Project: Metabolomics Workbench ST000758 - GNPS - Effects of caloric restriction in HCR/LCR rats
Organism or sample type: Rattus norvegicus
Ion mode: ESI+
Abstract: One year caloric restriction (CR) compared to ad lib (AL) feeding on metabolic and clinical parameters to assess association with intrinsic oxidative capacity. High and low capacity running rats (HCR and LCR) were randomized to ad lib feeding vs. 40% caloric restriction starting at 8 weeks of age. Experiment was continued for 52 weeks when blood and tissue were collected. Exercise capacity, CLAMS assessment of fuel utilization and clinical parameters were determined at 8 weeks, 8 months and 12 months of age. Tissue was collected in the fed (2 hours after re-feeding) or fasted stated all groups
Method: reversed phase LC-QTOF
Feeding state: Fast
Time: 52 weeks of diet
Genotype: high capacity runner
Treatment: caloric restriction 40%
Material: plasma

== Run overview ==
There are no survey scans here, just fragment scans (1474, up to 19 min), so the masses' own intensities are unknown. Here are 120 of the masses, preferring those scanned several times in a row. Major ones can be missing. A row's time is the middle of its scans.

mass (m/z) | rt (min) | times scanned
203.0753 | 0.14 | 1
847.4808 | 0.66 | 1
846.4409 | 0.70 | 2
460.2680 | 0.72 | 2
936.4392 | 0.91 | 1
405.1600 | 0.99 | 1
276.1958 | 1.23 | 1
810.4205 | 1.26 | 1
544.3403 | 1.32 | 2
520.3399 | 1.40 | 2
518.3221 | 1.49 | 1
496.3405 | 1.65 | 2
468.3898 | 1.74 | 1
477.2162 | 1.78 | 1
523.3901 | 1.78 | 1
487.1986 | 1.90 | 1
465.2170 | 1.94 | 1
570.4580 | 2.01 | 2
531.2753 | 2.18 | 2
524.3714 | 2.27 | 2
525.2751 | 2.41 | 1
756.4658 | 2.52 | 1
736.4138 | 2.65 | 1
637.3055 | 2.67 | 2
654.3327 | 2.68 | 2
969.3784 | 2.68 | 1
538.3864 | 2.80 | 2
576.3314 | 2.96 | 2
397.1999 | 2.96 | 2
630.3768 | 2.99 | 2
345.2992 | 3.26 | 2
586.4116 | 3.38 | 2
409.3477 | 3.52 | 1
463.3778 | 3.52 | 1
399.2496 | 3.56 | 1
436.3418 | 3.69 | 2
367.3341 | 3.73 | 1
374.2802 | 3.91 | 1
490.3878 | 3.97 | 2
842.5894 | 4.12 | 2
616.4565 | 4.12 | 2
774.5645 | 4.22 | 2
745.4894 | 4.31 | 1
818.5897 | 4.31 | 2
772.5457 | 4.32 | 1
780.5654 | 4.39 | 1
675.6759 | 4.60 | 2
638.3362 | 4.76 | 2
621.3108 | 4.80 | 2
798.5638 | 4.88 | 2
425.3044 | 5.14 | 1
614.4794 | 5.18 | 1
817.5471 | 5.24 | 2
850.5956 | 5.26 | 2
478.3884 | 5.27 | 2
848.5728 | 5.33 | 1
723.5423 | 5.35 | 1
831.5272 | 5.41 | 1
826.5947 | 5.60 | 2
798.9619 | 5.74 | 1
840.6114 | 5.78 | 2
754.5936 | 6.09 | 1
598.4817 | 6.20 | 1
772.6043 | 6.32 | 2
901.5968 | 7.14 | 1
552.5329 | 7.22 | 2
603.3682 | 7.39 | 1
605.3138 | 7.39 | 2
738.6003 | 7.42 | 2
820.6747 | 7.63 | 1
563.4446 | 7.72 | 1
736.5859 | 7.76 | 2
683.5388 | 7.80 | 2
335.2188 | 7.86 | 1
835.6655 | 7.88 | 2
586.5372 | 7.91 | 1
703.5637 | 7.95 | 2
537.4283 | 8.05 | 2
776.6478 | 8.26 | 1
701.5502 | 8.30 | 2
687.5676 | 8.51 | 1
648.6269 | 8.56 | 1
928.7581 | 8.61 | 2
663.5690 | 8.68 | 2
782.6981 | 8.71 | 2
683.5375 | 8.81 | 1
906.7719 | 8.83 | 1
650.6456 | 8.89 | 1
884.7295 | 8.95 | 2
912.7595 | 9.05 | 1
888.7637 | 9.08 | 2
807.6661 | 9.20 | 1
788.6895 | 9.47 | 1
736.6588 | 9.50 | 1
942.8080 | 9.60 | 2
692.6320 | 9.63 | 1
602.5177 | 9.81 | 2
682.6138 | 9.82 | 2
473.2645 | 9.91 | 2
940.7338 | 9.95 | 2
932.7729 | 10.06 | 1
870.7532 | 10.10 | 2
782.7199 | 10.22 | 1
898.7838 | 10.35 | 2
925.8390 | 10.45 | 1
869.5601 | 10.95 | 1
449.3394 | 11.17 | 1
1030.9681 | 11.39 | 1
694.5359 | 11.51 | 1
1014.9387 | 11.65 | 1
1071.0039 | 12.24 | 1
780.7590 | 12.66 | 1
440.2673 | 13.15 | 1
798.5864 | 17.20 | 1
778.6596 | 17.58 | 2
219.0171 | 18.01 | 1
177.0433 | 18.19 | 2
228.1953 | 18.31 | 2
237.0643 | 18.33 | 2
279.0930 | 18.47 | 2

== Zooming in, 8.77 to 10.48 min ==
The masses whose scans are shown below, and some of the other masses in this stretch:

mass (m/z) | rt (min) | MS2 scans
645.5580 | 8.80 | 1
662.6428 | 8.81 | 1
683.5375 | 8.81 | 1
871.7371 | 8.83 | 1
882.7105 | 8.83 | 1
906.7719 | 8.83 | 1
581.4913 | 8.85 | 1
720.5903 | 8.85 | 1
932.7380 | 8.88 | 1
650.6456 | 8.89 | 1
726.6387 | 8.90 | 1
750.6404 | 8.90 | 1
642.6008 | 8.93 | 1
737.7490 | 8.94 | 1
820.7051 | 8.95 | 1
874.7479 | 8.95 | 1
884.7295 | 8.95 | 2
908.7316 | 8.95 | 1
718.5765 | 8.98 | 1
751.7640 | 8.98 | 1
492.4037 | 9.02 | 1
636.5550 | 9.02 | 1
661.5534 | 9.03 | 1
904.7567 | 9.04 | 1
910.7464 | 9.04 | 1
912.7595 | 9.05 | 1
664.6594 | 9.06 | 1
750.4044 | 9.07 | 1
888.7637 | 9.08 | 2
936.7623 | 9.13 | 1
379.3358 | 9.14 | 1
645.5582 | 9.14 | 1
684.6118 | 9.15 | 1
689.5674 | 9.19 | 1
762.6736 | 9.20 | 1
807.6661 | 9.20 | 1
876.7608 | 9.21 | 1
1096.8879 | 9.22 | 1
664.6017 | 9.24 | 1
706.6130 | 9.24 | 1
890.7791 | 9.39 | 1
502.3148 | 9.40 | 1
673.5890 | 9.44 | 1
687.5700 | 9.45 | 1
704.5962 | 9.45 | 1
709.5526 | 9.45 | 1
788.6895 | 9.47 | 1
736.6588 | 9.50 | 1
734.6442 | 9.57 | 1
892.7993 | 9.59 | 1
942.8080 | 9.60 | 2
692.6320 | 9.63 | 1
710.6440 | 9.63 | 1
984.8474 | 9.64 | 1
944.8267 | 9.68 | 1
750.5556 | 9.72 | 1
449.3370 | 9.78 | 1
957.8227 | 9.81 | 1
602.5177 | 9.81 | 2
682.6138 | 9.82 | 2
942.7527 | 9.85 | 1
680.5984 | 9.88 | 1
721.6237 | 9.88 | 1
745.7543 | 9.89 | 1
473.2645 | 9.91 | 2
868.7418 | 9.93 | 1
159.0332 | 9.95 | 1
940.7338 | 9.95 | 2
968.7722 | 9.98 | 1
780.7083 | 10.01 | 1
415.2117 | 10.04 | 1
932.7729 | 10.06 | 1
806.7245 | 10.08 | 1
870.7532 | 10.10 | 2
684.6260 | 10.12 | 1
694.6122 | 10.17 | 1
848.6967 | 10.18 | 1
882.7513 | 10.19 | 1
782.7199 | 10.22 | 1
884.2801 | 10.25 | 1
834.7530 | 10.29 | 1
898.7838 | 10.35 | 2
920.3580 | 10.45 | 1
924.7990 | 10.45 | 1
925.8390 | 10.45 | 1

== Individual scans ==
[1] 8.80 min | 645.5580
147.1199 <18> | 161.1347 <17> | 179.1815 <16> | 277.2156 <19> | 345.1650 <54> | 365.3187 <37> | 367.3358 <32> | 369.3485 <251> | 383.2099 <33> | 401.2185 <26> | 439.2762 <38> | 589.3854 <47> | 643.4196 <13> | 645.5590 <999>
Ion formula probably C45H73O2+. A better scan would help confirm this.

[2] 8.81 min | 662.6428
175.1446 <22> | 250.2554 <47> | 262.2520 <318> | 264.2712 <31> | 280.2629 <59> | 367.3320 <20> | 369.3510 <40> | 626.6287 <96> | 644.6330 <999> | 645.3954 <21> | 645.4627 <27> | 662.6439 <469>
A weak lead: Cer 43:2;O2, C43H83NO3, [M+H]+. A better scan would help confirm this. Estimated probability 0.51.
Peak formulas, by exact mass: 662.6439 = precursor | 644.6330 = C43H82NO2+ (H2O lost) | 280.2629 = C18H34NO+ | 262.2520 = C18H32N+

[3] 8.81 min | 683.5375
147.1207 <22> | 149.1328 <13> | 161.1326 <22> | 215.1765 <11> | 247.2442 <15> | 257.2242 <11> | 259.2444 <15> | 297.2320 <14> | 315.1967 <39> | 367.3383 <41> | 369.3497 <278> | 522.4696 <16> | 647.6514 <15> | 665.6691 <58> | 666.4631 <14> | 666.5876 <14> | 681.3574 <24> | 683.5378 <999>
Ion formula probably C47H71O3+. Another ion of the same compound would help confirm this.

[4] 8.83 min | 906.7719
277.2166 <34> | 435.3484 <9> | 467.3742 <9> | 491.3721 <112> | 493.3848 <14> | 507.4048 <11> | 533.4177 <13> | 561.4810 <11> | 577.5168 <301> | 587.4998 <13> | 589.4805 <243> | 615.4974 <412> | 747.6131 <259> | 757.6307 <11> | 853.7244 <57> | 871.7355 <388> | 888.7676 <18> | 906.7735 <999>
Ion formula C55H104NO8+; adduct and structure open. Estimated probability 0.99. Class: Glycerolipids.
Peak formulas, by exact mass: 906.7735 = precursor | 888.7676 = C55H102NO7+ (H2O lost) | 871.7355 = C55H99O7+ (H2O + NH3 lost) | 853.7244 = C55H97O6+ (2 H2O + NH3 lost) | 747.6131 = C46H83O7+ | 589.4805 = C37H65O5+ | 577.5168 = C37H69O4+ | 491.3721 = C30H51O5+ | 277.2166 = C18H29O2+

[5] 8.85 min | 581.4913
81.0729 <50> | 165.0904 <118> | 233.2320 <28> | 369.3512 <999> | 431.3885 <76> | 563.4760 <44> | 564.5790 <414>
Ion formula probably C37H66NaO3+. Another ion of the same compound would help confirm this. Estimated probability 0.64.
Peak formulas, by exact mass: 165.0904 = C10H13O2+

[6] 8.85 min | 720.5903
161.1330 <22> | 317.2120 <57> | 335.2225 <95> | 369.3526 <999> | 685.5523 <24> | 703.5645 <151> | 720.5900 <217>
Tentatively CCCCCC(O)C=CC1C(=O)C=CC1CC=CCCCC(=O)OC1CCC2(C)C(=CCC3C2CCC2(C)C(C(C)CCCC(C)C)CCC32)C1 (C47H74O4, [M+NH4]+). Estimated probability 0.62. Class: Steroids and steroid derivatives.
Possible structures for C47H74O4 [M+NH4]+ (probability): CCCCCC(O)C=CC1C(=O)C=CC1CC=CCCCC(=O)OC1CCC2(C)C(=CCC3C2CCC2(C)C(C(C)CCCC(C)C)CCC32)C1, p=62% | none of these, p=38%
Peak formulas, by exact mass: 720.5900 = precursor | 703.5645 = C47H75O4+ (NH3 lost) | 369.3526 = C27H45+ | 335.2225 = C20H31O4+ | 317.2120 = C20H29O3+

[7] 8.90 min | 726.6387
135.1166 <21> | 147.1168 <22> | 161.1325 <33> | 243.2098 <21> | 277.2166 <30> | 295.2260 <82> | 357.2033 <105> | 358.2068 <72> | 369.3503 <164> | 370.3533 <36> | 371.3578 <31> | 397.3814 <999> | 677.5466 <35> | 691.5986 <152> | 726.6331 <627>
Ion formula probably C47H84NO4+. Estimated probability 0.55.
Possible structures for C47H80O4 [M+NH4]+ (probability): CCCCCC=CC=CC(CCCCCCCC(=O)OC1CCC2(C)C(=CCC3C2CCC2(C)C(C(C)CCC(CC)C(C)C)CCC32)C1)OO (in silico), p=11% | none of these, p=89%
Peak formulas, by exact mass: 726.6331 = precursor | 397.3814 = C29H49+ | 369.3503 = C27H45+ | 295.2260 = C18H31O3+

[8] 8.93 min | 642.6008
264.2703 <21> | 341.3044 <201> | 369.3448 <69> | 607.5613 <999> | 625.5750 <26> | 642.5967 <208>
Ion formula C39H80NO5+; adduct and structure open. A better scan would help confirm this.

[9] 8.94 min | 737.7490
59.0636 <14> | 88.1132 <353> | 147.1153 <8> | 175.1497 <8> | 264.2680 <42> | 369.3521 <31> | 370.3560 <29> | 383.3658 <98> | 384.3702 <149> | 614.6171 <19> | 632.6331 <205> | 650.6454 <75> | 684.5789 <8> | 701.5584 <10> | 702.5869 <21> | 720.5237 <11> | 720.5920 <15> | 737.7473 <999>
Low-mass fragments fit 88.1132 C5H14N+. Candidate ion formulas, none certain: C47H97N2O3+, score 0.50. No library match.

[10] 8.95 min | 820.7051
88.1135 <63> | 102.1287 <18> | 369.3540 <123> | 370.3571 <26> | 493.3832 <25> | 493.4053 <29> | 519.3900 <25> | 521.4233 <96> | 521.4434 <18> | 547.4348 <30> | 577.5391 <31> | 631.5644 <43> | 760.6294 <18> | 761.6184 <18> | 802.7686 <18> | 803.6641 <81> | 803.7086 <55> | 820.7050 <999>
Ion formula probably C50H94NO7+. A better scan would help confirm this.

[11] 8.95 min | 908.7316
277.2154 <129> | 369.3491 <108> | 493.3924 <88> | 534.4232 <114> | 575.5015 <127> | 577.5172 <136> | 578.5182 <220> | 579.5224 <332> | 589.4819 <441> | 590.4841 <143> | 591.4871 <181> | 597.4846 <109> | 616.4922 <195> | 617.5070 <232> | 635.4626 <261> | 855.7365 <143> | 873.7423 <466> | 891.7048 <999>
Ion formula probably C57H98NO7+. A better scan would help confirm this. Estimated probability 0.77.
Peak formulas, by exact mass: 891.7048 = C57H95O7+ (NH3 lost) | 855.7365 = C54H97NO6+• | 616.4922 = C38H66NO5+ | 591.4871 = C36H65NO5+• | 589.4819 = C37H65O5+ | 578.5182 = C36H68NO4+ | 577.5172 = C37H69O4+ | 575.5015 = C37H67O4+ | 277.2154 = C18H29O2+

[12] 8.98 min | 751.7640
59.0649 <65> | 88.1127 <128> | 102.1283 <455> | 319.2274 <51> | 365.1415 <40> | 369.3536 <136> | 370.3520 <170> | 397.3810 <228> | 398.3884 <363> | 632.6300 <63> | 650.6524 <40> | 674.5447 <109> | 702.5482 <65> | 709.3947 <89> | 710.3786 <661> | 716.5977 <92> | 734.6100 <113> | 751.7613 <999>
Low-mass fragments fit 102.1283 C6H16N+, 88.1127 C5H14N+. No formula scored well. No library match.

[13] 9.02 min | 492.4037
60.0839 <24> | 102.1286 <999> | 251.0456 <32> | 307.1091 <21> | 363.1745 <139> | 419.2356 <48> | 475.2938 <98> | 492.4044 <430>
Ion formula probably C30H54NO4+. A better scan would help confirm this. Estimated probability 0.72.
Peak formulas, by exact mass: 492.4044 = precursor | 102.1286 = C6H16N+

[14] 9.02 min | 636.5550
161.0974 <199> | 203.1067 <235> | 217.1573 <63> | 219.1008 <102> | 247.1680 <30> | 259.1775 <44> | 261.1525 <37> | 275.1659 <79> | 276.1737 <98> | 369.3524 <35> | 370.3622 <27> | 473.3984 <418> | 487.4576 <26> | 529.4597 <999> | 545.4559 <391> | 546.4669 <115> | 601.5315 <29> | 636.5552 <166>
Ion formula probably C39H74NO5+. Some main peaks are unassigned, so the spectrum may be mixed.

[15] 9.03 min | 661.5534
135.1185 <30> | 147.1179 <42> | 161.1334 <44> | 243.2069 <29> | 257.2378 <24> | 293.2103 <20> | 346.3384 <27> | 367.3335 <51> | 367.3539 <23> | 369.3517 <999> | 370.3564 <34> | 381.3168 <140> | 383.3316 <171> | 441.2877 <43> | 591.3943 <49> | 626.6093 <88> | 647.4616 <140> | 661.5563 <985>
A weak lead: CE 18:4;O, C45H72O3, [M+H]+. A better scan would help confirm this. Estimated probability 0.58.
Peak formulas, by exact mass: 661.5563 = precursor | 383.3316 = C27H43O+ | 381.3168 = C27H41O+ | 369.3517 = C27H45+ | 161.1334 = C12H17+ | 147.1179 = C11H15+

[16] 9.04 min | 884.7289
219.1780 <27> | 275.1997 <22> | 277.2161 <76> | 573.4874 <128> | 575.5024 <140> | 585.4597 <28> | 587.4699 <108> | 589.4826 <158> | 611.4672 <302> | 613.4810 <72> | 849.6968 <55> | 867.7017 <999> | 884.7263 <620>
Precursor loses NH3 to 867.7017. No formula scored well. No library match. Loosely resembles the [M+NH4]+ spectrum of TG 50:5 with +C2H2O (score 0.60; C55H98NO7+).

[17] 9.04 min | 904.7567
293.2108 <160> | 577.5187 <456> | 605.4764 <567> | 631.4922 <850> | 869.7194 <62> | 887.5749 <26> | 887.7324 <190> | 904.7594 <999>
Ion formula probably C55H102NO8+.
Peak formulas, by exact mass: 904.7594 = precursor | 887.7324 = C55H99O8+ (NH3 lost) | 869.7194 = C55H97O7+ (H2O + NH3 lost) | 631.4922 = C39H67O6+ | 605.4764 = C37H65O6+ | 577.5187 = C37H69O4+ | 293.2108 = C18H29O3+

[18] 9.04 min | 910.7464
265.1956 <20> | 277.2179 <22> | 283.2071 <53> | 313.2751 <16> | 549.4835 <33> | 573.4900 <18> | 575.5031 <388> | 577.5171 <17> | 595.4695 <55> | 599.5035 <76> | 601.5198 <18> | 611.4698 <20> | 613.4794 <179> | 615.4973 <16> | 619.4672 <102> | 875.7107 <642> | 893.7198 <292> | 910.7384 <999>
Precursor loses NH3 to 893.7198, H2O + NH3 to 875.7107. No formula scored well. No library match.

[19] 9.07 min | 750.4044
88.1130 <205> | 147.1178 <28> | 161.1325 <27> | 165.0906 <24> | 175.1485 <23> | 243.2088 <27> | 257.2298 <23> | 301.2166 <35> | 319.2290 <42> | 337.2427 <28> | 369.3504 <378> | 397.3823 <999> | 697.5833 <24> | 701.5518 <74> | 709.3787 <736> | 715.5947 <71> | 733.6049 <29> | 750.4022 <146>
Low-mass fragments fit 88.1130 C5H14N+. Candidate ion formulas, none certain: C39H60NO13+, score 0.33. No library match.

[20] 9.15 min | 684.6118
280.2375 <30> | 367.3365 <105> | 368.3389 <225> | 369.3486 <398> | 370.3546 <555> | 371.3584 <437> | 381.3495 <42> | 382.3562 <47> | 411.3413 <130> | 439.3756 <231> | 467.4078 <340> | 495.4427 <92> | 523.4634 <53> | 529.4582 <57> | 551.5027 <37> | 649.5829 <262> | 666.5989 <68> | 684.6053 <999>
triacylglycerol; TG 38:0; C41H78O6; [M+NH4]+. Sum composition; the individual chains are not resolved.
Peak formulas, by exact mass: 551.5027 = C35H67O4+ | 495.4427 = C31H59O4+ | 467.4078 = C29H55O4+ | 367.3365 = C27H43+

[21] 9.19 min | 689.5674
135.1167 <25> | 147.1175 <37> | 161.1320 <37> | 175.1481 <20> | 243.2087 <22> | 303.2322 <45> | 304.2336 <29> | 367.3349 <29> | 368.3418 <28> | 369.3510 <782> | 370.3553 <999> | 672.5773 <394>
Elutes with scan 20, and the two masses fit one molecule, C41H78O6, as [M+NH4]+ there and [M+Na]+ here. So this ion is probably C41H78NaO6+.

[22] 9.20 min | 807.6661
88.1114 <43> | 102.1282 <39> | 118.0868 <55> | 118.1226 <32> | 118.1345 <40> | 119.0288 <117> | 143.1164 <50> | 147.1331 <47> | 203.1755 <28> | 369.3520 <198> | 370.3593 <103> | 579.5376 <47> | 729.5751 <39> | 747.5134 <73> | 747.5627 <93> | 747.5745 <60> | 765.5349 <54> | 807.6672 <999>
Low-mass fragments fit 118.1345 C5H16N3+, 118.1226 C6H16NO+, 118.0868 C5H12NO2+, 102.1282 C6H16N+, 88.1114 C5H14N+. No formula scored well. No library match.

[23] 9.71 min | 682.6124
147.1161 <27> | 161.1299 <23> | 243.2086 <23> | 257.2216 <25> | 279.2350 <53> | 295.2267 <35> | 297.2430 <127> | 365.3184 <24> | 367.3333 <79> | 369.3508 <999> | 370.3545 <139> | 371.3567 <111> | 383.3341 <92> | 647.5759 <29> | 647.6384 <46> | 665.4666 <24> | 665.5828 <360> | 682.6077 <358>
Likely the lipid CE 18:2;O (C45H76O3, [M+NH4]+). A better scan would help confirm this. Estimated probability 0.88.
Peak formulas, by exact mass: 682.6077 = precursor | 369.3508 = C27H45+ | 297.2430 = C18H33O3+

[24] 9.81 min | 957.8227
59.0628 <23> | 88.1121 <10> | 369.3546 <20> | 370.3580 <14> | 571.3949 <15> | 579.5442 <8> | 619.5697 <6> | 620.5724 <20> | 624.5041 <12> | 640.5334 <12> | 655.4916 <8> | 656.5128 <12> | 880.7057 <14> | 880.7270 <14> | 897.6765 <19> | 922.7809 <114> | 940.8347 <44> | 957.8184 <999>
Ion formula probably C59H109N2O7+. Another ion of the same compound would help confirm this.

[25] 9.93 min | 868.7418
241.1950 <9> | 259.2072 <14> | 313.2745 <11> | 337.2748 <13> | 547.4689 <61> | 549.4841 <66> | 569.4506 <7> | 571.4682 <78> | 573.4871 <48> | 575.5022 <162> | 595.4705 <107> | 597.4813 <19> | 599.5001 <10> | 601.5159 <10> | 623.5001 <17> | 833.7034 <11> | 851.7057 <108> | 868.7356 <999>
Ion formula C55H98NO6+; adduct and structure open.

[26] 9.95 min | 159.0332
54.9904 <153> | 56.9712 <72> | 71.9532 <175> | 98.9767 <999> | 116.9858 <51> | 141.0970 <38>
Likely inorganic or metal-containing ion. Estimated probability 0.80.

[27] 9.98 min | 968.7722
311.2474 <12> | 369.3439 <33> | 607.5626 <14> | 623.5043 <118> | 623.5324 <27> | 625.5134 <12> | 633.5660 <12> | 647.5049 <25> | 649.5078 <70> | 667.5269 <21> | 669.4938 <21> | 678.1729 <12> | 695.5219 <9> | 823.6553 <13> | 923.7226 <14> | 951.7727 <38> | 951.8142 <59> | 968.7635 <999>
The ion is best explained as C63H102NO6+.
Peak formulas, by exact mass: 968.7635 = precursor | 951.7727 = C63H101NO5+• | 695.5219 = C44H71O6+ | 669.4938 = C41H67NO6+• | 667.5269 = C43H71O5+ | 649.5078 = C42H67NO4+• | 647.5049 = C43H67O4+ | 623.5043 = C41H67O4+

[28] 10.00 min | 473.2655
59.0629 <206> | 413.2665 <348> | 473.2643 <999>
Ion formula probably C27H33N6O2+.

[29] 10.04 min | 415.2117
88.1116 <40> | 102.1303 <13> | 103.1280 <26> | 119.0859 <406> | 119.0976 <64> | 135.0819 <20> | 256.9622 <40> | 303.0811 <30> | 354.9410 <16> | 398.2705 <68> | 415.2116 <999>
Low-mass fragments fit 119.0859 C9H11+, 88.1116 C5H14N+. No formula scored well. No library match.

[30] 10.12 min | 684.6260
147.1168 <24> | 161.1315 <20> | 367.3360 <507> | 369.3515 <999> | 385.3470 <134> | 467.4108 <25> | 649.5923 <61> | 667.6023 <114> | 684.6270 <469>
Ion formula probably C45H82NO3+. Estimated probability 0.65.
Possible structures for C45H78O3 [M+NH4]+ (probability): CCCCCCCCC=CCCCCCCCC(=O)OC1CC(O)CC2=CCC3C4CCC(C(C)CCCC(C)C)C4(C)CCC3C21C, p=17% | CCCCCCCCC=CCCCCCCCC(=O)OC1CCC2(C)C(=CC(O)C3C2CCC2(C)C(C(C)CCCC(C)C)CCC32)C1, p=12% | CCCCCCCCC=CCCCCCCCC(=O)OC1C=C2CC(O)CCC2(C)C2CCC3(C)C(C(C)CCCC(C)C)CCC3C12, p=10% | none of these, p=61%
Peak formulas, by exact mass: 684.6270 = precursor | 667.6023 = C45H79O3+ (NH3 lost) | 649.5923 = C45H77O2+ (H2O + NH3 lost) | 385.3470 = C27H45O+ | 369.3515 = C27H45+ | 367.3360 = C27H43+

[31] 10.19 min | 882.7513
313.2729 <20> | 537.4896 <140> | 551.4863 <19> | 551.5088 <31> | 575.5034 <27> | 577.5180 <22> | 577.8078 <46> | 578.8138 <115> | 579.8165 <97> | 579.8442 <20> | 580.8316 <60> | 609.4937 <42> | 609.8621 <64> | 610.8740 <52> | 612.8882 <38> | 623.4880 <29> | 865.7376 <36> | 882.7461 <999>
Formula only (level 4): ion C56H100NO6+; adduct uncertain.
Peak formulas, by exact mass: 882.7461 = precursor | 577.5180 = C37H69O4+ | 575.5034 = C37H67O4+ | 551.5088 = C38H65NO+• | 551.4863 = C38H63O2+ | 537.4896 = C34H65O4+ | 313.2729 = C19H37O3+

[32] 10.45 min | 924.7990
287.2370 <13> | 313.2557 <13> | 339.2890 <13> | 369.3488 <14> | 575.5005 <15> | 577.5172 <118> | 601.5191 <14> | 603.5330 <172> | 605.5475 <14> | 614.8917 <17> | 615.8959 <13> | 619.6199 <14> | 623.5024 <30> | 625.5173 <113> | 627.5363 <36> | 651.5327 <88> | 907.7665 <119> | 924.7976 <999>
Ion formula C59H106NO6+; adduct and structure open. Estimated probability 1.00. Class: Glycerolipids.
Peak formulas, by exact mass: 924.7976 = precursor | 651.5327 = C43H71O4+ | 627.5363 = C41H71O4+ | 625.5173 = C41H69O4+ | 623.5024 = C41H67O4+ | 619.6199 = C45H79+ | 603.5330 = C39H71O4+ | 601.5191 = C39H69O4+ | 577.5172 = C37H69O4+ | 339.2890 = C21H39O3+ | 287.2370 = C20H31O+

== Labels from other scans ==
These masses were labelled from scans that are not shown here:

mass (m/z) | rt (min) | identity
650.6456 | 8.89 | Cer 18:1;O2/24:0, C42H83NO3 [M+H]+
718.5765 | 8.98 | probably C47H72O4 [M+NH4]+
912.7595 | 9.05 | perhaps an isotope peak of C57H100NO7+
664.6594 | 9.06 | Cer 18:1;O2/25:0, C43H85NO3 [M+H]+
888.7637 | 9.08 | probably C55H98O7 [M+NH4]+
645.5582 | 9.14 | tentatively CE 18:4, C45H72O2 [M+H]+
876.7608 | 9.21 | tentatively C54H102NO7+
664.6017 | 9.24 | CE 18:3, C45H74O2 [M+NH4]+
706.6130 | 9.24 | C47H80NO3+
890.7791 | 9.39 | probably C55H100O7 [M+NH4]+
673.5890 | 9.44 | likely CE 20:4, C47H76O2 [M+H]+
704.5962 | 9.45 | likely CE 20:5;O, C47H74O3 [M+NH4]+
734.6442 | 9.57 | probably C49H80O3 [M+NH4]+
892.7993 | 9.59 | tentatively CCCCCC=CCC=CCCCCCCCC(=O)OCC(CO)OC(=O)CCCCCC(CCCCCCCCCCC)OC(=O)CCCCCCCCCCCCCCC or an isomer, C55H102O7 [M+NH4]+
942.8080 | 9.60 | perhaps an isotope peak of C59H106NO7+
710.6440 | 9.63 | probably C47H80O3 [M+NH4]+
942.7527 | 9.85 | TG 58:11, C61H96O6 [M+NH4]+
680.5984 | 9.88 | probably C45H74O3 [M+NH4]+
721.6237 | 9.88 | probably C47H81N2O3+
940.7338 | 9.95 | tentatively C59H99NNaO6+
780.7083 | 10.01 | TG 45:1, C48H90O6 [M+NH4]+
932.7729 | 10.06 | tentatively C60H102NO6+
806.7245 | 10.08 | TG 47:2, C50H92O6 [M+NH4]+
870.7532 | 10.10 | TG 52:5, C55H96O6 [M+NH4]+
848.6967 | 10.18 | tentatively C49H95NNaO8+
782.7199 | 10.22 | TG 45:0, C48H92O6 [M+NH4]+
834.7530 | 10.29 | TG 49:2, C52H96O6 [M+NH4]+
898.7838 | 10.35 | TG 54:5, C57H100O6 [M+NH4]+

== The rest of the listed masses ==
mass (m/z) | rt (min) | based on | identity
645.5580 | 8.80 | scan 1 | tentatively C45H73O2+
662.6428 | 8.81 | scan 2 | tentatively Cer 43:2;O2, C43H83NO3 [M+H]+
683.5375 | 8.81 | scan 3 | tentatively C47H71O3+
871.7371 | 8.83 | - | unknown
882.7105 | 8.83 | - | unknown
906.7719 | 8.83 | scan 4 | C55H104NO8+
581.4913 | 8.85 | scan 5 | tentatively C37H66NaO3+
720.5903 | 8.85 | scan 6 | tentatively CCCCCC(O)C=CC1C(=O)C=CC1CC=CCCCC(=O)OC1CCC2(C)C(=CCC3C2CCC2(C)C(C(C)CCCC(C)C)CCC32)C1, C47H74O4 [M+NH4]+
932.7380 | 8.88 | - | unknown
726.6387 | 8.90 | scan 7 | tentatively C47H84NO4+
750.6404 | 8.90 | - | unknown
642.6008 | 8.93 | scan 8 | probably C39H80NO5+
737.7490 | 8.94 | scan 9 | unknown
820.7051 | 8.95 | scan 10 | tentatively C50H94NO7+
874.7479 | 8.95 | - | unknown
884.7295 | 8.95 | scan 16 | unknown
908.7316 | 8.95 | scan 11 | tentatively C57H98NO7+
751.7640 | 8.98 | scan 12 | unknown
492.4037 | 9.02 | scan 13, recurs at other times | tentatively C30H54NO4+ (perhaps background, or a peak's tail)
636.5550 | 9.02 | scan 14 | tentatively C39H74NO5+ (the spectrum may be mixed)
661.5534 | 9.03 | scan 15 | tentatively CE 18:4;O, C45H72O3 [M+H]+
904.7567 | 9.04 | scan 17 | tentatively C55H102NO8+
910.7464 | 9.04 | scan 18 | unknown
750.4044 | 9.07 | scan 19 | unknown
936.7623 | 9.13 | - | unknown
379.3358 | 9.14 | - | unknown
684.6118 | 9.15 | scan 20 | TG 38:0, C41H78O6 [M+NH4]+
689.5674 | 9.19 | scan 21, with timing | probably [M+Na]+ of the molecule that gives 684.6118 (TG 38:0)
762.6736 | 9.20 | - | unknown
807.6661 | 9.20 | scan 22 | unknown
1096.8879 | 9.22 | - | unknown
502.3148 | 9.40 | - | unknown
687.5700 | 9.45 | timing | probably [M+H]+ of the molecule that gives 704.5962 (likely CE 20:5;O)
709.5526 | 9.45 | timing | probably [M+Na]+ of the molecule that gives 704.5962 (likely CE 20:5;O)
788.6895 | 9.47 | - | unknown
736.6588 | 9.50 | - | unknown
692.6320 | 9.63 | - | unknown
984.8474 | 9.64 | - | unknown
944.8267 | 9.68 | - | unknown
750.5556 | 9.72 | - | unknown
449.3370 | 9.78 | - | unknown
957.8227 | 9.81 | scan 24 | tentatively C59H109N2O7+
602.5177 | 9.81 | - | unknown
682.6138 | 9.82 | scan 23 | likely CE 18:2;O, C45H76O3 [M+NH4]+
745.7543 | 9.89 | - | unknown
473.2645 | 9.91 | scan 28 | tentatively C27H33N6O2+
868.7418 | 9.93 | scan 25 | probably C55H98NO6+
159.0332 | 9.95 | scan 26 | probably an inorganic or metal-containing ion
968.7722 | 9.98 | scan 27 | C63H102NO6+
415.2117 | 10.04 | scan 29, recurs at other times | unknown (perhaps background, or a peak's tail)
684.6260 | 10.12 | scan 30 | tentatively C45H82NO3+
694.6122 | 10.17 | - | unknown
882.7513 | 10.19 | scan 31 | C56H100NO6+
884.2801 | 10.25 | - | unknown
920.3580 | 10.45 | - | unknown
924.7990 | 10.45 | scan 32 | C59H106NO6+
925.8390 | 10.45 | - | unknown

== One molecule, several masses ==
- At 9.15 min, 2 masses probably come from one molecule, TG 38:0 (C41H78O6): 684.6118 [M+NH4]+ and 689.5674 [M+Na]+.
- At 9.45 min, 3 masses probably come from one molecule, likely CE 20:5;O (C47H74O3): 704.5962 [M+NH4]+, 687.5700 [M+H]+ and 709.5526 [M+Na]+.